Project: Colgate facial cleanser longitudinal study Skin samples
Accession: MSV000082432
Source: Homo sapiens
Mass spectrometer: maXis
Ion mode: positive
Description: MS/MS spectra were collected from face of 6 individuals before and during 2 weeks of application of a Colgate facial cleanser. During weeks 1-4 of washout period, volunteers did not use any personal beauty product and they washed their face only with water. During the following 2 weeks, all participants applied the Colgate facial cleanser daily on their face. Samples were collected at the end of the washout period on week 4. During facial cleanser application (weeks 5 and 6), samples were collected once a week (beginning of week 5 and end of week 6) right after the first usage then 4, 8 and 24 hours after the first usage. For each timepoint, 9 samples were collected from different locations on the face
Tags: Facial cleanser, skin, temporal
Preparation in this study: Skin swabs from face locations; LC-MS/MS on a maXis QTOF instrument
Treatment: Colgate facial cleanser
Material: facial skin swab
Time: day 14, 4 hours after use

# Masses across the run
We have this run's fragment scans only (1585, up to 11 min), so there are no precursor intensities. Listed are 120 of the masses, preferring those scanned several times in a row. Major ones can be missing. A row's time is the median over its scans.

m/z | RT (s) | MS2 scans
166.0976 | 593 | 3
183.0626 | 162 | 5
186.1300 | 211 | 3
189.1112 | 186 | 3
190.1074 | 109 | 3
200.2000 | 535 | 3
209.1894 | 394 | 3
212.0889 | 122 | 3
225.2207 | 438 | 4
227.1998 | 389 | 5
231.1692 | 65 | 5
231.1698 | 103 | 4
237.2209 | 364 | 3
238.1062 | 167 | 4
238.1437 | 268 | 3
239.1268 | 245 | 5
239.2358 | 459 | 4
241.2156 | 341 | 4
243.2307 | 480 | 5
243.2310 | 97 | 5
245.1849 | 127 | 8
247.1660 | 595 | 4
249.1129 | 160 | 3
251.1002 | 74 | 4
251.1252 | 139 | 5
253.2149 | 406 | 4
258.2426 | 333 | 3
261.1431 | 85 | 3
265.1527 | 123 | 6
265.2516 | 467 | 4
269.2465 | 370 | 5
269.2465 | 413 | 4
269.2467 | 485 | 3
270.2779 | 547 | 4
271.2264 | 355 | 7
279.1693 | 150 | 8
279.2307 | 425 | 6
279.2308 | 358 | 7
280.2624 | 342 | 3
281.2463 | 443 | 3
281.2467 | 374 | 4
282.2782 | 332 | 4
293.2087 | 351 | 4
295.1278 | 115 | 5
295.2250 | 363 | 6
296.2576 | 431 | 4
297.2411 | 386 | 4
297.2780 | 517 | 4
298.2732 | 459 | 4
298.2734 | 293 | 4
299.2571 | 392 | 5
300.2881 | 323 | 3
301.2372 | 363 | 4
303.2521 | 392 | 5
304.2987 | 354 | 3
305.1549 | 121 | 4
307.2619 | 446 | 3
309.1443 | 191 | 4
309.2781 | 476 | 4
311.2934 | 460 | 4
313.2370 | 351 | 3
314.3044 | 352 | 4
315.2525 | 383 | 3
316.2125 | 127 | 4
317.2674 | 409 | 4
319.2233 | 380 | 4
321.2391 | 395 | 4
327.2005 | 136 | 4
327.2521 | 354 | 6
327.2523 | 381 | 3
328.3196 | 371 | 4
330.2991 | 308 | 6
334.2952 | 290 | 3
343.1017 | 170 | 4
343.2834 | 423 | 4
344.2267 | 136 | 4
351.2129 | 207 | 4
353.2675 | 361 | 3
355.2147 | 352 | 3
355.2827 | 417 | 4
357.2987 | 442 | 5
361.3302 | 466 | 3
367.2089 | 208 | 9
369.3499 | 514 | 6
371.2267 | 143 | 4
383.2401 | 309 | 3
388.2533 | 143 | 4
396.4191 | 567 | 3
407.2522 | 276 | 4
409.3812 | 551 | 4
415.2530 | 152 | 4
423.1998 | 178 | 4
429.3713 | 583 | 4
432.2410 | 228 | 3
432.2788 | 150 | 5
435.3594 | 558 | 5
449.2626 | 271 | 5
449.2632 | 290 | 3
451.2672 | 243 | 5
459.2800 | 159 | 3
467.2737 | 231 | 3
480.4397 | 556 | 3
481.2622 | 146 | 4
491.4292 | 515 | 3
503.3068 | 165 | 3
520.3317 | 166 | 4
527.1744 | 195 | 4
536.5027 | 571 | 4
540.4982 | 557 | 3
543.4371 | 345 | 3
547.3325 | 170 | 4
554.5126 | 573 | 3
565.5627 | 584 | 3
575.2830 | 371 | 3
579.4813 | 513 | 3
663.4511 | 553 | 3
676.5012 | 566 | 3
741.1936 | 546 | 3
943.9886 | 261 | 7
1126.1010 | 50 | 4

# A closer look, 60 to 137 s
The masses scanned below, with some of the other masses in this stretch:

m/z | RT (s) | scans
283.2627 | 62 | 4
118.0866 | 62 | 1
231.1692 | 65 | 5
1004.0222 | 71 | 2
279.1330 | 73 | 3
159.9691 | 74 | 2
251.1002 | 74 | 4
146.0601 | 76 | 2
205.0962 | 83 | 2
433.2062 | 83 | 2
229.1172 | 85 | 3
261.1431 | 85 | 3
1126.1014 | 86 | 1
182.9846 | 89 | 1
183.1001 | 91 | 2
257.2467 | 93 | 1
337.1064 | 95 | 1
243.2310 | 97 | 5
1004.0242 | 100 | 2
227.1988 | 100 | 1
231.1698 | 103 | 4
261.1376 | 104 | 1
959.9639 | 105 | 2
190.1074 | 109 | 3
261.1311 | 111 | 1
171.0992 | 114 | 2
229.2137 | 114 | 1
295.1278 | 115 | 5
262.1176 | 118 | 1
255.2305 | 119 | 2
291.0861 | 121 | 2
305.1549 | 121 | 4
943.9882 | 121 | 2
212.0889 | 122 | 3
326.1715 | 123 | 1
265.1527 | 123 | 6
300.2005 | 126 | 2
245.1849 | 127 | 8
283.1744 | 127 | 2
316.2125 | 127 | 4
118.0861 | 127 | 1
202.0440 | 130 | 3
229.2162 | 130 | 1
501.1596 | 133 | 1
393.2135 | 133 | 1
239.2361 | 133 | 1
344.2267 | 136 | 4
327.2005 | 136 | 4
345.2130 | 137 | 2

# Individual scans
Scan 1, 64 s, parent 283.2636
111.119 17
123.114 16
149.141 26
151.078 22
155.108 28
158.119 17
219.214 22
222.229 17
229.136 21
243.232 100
A weak lead: FA 16:1 ethyl ester, C18H34O2, [M+H]+. Much of the strong signal is not assigned to this ion.

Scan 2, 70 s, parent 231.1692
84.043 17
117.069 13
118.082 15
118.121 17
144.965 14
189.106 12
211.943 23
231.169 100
The ion is C11H23N2O3+. A better scan would help confirm this.

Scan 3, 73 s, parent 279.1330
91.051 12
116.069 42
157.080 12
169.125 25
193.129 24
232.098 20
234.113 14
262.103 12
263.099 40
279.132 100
Best ion formula, uncertain: C14H19N2O4+. A better scan would help confirm this.

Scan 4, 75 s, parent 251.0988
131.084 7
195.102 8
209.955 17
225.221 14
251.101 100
Best ion formula, uncertain: C10H16N2NaO4+. This ion alone may not settle the call.

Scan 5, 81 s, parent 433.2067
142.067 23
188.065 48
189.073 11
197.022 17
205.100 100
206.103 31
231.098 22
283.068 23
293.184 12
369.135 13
Likely formula C21H28N4O6 ([M+H]+, ion C21H29N4O6+). A better scan would help confirm this. (p = 0.90).
Annotated peaks:
  293.184 C16H25N2O3+
  283.068 C10H11N4O6+
  231.098 C9H15N2O5+
  205.100 C16H13+
  188.065 C6H10N3O4+

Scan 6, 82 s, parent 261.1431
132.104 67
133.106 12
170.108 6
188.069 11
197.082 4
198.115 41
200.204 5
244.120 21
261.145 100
The ion is C11H21N2O5+. A better scan would help confirm this.

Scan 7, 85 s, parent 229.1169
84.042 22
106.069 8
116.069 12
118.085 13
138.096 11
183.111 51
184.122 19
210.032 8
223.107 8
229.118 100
[M+H]+ of C10H16N2O4; probably Pyroglutamylvaline, CC(C)C(NC(=O)C1CCC(=O)N1)C(=O)O or a near isomer.

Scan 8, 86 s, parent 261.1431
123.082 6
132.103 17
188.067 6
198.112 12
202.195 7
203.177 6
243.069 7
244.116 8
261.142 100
The ion is C11H21N2O5+. A better scan would help confirm this.

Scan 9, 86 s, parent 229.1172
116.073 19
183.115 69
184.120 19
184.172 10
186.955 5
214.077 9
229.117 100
The ion is C10H17N2O4+. A better scan would help confirm this.

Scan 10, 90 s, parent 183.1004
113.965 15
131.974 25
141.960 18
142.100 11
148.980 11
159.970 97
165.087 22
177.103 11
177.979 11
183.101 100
Best ion formula, uncertain: C10H15O3+. A better scan would help confirm this. Much of the strong signal is not assigned to this ion.

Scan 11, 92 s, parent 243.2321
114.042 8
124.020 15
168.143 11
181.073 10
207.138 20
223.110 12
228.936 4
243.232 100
Best ion formula, uncertain: C15H31O2+. A better scan would help confirm this.

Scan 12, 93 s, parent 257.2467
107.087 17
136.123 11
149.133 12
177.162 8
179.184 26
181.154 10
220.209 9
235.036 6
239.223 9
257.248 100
Best ion formula, uncertain: C16H33O2+.

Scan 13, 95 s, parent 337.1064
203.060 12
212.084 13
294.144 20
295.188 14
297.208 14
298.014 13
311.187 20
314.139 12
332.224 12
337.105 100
Best ion formula, uncertain: C18H18NaO5+. This ion alone may not settle the call.

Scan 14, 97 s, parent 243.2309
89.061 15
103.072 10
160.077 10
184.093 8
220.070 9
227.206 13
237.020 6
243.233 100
Best ion formula, uncertain: C15H31O2+.

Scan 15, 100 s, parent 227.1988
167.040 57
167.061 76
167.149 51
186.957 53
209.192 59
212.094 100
The ion is C14H27O2+. A better scan would help confirm this.

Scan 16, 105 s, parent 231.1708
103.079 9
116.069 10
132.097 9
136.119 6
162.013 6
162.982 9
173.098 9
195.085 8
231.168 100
The ion is C11H23N2O3+. A better scan would help confirm this.

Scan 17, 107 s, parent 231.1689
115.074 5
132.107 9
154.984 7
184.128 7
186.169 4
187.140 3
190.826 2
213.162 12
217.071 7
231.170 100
Best ion formula, uncertain: C11H23N2O3+. A better scan would help confirm this.

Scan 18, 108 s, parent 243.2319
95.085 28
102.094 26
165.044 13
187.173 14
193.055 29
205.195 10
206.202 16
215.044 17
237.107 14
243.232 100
Best ion formula, uncertain: C15H31O2+. A better scan would help confirm this.

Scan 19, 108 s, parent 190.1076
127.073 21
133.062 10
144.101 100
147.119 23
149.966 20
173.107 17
Losses from the precursor: CH2O2 to 144.101. Ranked ion formulas (unconfirmed): C8H16NO4+, score 0.22. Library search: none.

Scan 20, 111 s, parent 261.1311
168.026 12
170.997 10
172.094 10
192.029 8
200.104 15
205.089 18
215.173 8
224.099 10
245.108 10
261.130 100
Best ion formula, uncertain: C10H22NaO6+. This ion alone may not settle the call.

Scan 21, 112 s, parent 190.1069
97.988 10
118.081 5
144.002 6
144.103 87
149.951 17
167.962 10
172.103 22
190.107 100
The ion is C8H16NO4+. A better scan would help confirm this.

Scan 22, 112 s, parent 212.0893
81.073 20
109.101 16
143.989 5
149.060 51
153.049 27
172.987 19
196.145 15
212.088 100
Best ion formula, uncertain: C8H15NNaO4+. A better scan would help confirm this.

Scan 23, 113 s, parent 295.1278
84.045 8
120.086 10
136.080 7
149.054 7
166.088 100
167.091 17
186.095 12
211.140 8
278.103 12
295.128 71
The ion is C14H19N2O5+.

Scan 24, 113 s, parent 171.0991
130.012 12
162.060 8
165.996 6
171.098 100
Best ion formula, uncertain: C7H16NaO3+. A better scan would help confirm this.

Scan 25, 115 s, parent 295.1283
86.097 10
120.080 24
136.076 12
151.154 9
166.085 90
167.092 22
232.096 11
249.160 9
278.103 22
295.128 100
[M+H]+ of C14H18N2O5; best candidate, uncertain: Glutamylphenylalanine, NC(CCC(=O)NC(Cc1ccccc1)C(=O)O)C(=O)O. (p = 0.61). Likely class: Carboxylic acids and derivatives.
Annotated peaks:
  295.128 C14H19N2O5+ (precursor)
  278.103 C14H16NO5+ loss of NH3
  232.096 C13H14NO3+ loss of CH5NO2
  166.085 C9H12NO2+
  120.080 C8H10N+
  86.097 C5H12N+
Chance of each structure for C14H18N2O5 [M+H]+:
  Glutamylphenylalanine, NC(CCC(=O)NC(Cc1ccccc1)C(=O)O)C(=O)O 61%
  none of these 39%

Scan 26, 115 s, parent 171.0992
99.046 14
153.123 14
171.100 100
Best ion formula, uncertain: C7H16NaO3+. A better scan would help confirm this.

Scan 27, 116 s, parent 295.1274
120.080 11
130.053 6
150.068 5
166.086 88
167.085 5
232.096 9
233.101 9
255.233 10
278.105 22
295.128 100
[M+H]+ of C14H18N2O5; best candidate, uncertain: Glutamylphenylalanine, NC(CCC(=O)NC(Cc1ccccc1)C(=O)O)C(=O)O. (p = 0.61). Likely class: Carboxylic acids and derivatives.
Annotated peaks:
  295.128 C14H19N2O5+ (precursor)
  232.096 C13H14NO3+ loss of CH5NO2
  167.085 C13H11+
  166.086 C9H12NO2+
  120.080 C8H10N+
Chance of each structure for C14H18N2O5 [M+H]+:
  Glutamylphenylalanine, NC(CCC(=O)NC(Cc1ccccc1)C(=O)O)C(=O)O 61%
  none of these 39%

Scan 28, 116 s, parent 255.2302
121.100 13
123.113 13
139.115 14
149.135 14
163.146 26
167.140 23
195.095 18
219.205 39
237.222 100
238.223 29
Likely formula C16H30O2 ([M+H]+, ion C16H31O2+). Much of the strong signal is not assigned to this ion.

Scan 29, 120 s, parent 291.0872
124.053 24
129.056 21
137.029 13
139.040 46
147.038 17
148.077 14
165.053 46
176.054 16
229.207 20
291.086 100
Likely formula C15H14O6 ([M+H]+, ion C15H15O6+).

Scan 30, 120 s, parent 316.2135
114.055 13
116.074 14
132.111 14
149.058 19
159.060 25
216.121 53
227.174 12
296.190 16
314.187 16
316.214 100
By mass alone: 114.055 C5H8NO2+. No confident formula. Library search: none.

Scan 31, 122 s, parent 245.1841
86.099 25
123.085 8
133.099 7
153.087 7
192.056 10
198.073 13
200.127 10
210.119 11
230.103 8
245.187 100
The ion is C12H25N2O3+. A better scan would help confirm this.

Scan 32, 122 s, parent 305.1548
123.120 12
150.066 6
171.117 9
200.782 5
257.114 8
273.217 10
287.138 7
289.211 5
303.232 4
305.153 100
The ion is C12H26NaO7+. This ion alone may not settle the call.

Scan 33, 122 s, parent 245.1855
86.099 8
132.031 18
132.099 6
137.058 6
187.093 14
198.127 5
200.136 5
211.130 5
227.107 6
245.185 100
The ion is C12H25N2O3+. A better scan would help confirm this.

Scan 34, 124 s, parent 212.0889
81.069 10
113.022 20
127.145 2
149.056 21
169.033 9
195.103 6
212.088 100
Best ion formula, uncertain: C8H15NNaO4+. (p = 0.73).
Annotated peaks:
  212.088 C8H15NNaO4+ (precursor)
  149.056 C7H10NaO2+ loss of CH5NO2
  113.022 C5H5O3+
  81.069 C6H9+

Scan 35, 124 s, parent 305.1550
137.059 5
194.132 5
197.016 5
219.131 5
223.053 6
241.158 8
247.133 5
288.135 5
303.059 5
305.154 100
Best ion formula, uncertain: C12H26NaO7+. This ion alone may not settle the call.

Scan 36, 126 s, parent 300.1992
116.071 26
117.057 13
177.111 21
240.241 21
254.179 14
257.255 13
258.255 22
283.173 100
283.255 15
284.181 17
Best ion formula, uncertain: C12H30NO7+. A better scan would help confirm this.

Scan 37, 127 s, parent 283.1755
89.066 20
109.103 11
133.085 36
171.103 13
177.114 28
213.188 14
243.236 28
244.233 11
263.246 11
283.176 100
The ion is C12H27O7+. A better scan would help confirm this.

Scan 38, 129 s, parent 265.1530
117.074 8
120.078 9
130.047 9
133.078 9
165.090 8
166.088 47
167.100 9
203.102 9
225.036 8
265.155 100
Best ion formula, uncertain: C14H21N2O3+. A better scan would help confirm this.

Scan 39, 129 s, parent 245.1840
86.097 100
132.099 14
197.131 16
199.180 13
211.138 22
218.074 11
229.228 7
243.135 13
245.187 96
Ranked ion formulas (unconfirmed): C12H25N2O3+, score 0.37. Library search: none.

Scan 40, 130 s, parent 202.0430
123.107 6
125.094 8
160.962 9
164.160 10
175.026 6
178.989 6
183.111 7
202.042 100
Best ion formula, uncertain: C10H8N3S+. A better scan would help confirm this.

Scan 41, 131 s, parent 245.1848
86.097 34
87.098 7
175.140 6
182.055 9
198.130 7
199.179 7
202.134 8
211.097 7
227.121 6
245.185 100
Likely formula C12H24N2O3 ([M+H]+, ion C12H25N2O3+).

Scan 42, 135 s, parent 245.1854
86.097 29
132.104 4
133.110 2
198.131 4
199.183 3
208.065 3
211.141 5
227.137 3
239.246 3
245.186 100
Likely formula C12H24N2O3 ([M+H]+, ion C12H25N2O3+). (p = 0.94).
Annotated peaks:
  245.186 C12H25N2O3+ (precursor)
  86.097 C5H12N+
Chance of each structure for C12H24N2O3 [M+H]+:
  Leucylleucine, CC(C)CC(N)C(=O)NC(CC(C)C)C(=O)O 22%
  H-Leu-Ile-OH, CCC(C)C(NC(=O)C(N)CC(C)C)C(=O)O 8%
  2-(2-aminohexanoylamino)-4-methylpentanoic acid, CCCCC(N)C(=O)NC(CC(C)C)C(=O)O 4%
  H-Ile-Leu-OH, CCC(C)C(N)C(=O)NC(CC(C)C)C(=O)O 3%
  none of these 63%

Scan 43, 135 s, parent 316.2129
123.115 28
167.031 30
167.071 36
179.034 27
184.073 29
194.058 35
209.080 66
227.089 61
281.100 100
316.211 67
Best ion formula, uncertain: C16H30NO5+. This spectrum alone may not be enough to confirm it. Much of the strong signal is not assigned to this ion.

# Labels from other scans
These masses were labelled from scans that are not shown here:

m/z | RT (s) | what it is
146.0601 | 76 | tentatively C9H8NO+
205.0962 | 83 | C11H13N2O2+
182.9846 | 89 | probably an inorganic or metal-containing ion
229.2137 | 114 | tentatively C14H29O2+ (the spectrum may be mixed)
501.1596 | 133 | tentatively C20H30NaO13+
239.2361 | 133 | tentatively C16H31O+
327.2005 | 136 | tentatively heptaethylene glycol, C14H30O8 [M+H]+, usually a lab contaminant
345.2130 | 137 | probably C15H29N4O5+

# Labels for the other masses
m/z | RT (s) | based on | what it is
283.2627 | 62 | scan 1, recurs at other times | tentatively FA 16:1 ethyl ester, C18H34O2 [M+H]+ (the spectrum may be mixed) (perhaps background, or a peak's tail)
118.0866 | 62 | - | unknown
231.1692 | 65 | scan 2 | probably C11H23N2O3+
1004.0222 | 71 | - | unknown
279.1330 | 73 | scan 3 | tentatively C14H19N2O4+
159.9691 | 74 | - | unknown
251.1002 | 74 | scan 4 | tentatively C10H16N2NaO4+
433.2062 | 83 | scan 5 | probably C21H28N4O6 [M+H]+
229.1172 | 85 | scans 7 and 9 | likely Pyroglutamylvaline or an isomer, C10H16N2O4 [M+H]+
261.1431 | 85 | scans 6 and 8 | probably C11H21N2O5+
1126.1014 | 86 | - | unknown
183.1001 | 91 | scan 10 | tentatively C10H15O3+ (the spectrum may be mixed)
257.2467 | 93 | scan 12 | tentatively C16H33O2+
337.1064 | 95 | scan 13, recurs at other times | tentatively C18H18NaO5+ (perhaps background, or a peak's tail)
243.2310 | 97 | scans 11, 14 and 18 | tentatively C15H31O2+
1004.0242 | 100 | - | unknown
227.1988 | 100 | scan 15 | probably C14H27O2+
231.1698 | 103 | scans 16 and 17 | probably C11H23N2O3+
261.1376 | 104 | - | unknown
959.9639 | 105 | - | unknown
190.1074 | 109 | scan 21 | probably C8H16NO4+
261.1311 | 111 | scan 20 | tentatively C10H22NaO6+
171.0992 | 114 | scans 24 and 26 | tentatively C7H16NaO3+
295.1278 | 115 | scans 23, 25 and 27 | tentatively Glutamylphenylalanine, C14H18N2O5 [M+H]+
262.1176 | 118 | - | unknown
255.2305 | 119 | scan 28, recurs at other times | probably C16H30O2 [M+H]+ (the spectrum may be mixed) (perhaps background, or a peak's tail)
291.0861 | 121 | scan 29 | probably C15H14O6 [M+H]+
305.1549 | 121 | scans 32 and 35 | probably C12H26NaO7+
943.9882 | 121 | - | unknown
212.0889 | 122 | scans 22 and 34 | tentatively C8H15NNaO4+
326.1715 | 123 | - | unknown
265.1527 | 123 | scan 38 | tentatively C14H21N2O3+
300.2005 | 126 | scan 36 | tentatively C12H30NO7+
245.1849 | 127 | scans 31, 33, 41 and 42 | probably C12H24N2O3 [M+H]+
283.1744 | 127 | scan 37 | probably C12H27O7+, in a PEG-type series, so probably a contaminant
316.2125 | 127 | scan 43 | tentatively C16H30NO5+ (the spectrum may be mixed)
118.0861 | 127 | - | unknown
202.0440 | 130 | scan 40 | tentatively C10H8N3S+
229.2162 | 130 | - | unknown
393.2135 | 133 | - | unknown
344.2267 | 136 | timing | probably [M+NH4]+ of the molecule that gives 327.2005 (tentatively heptaethylene glycol), usually a lab contaminant

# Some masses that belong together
- At 136 s, 2 masses probably come from one molecule, tentatively heptaethylene glycol (C14H30O8), usually a lab contaminant: 327.2005 [M+H]+ and 344.2267 [M+NH4]+.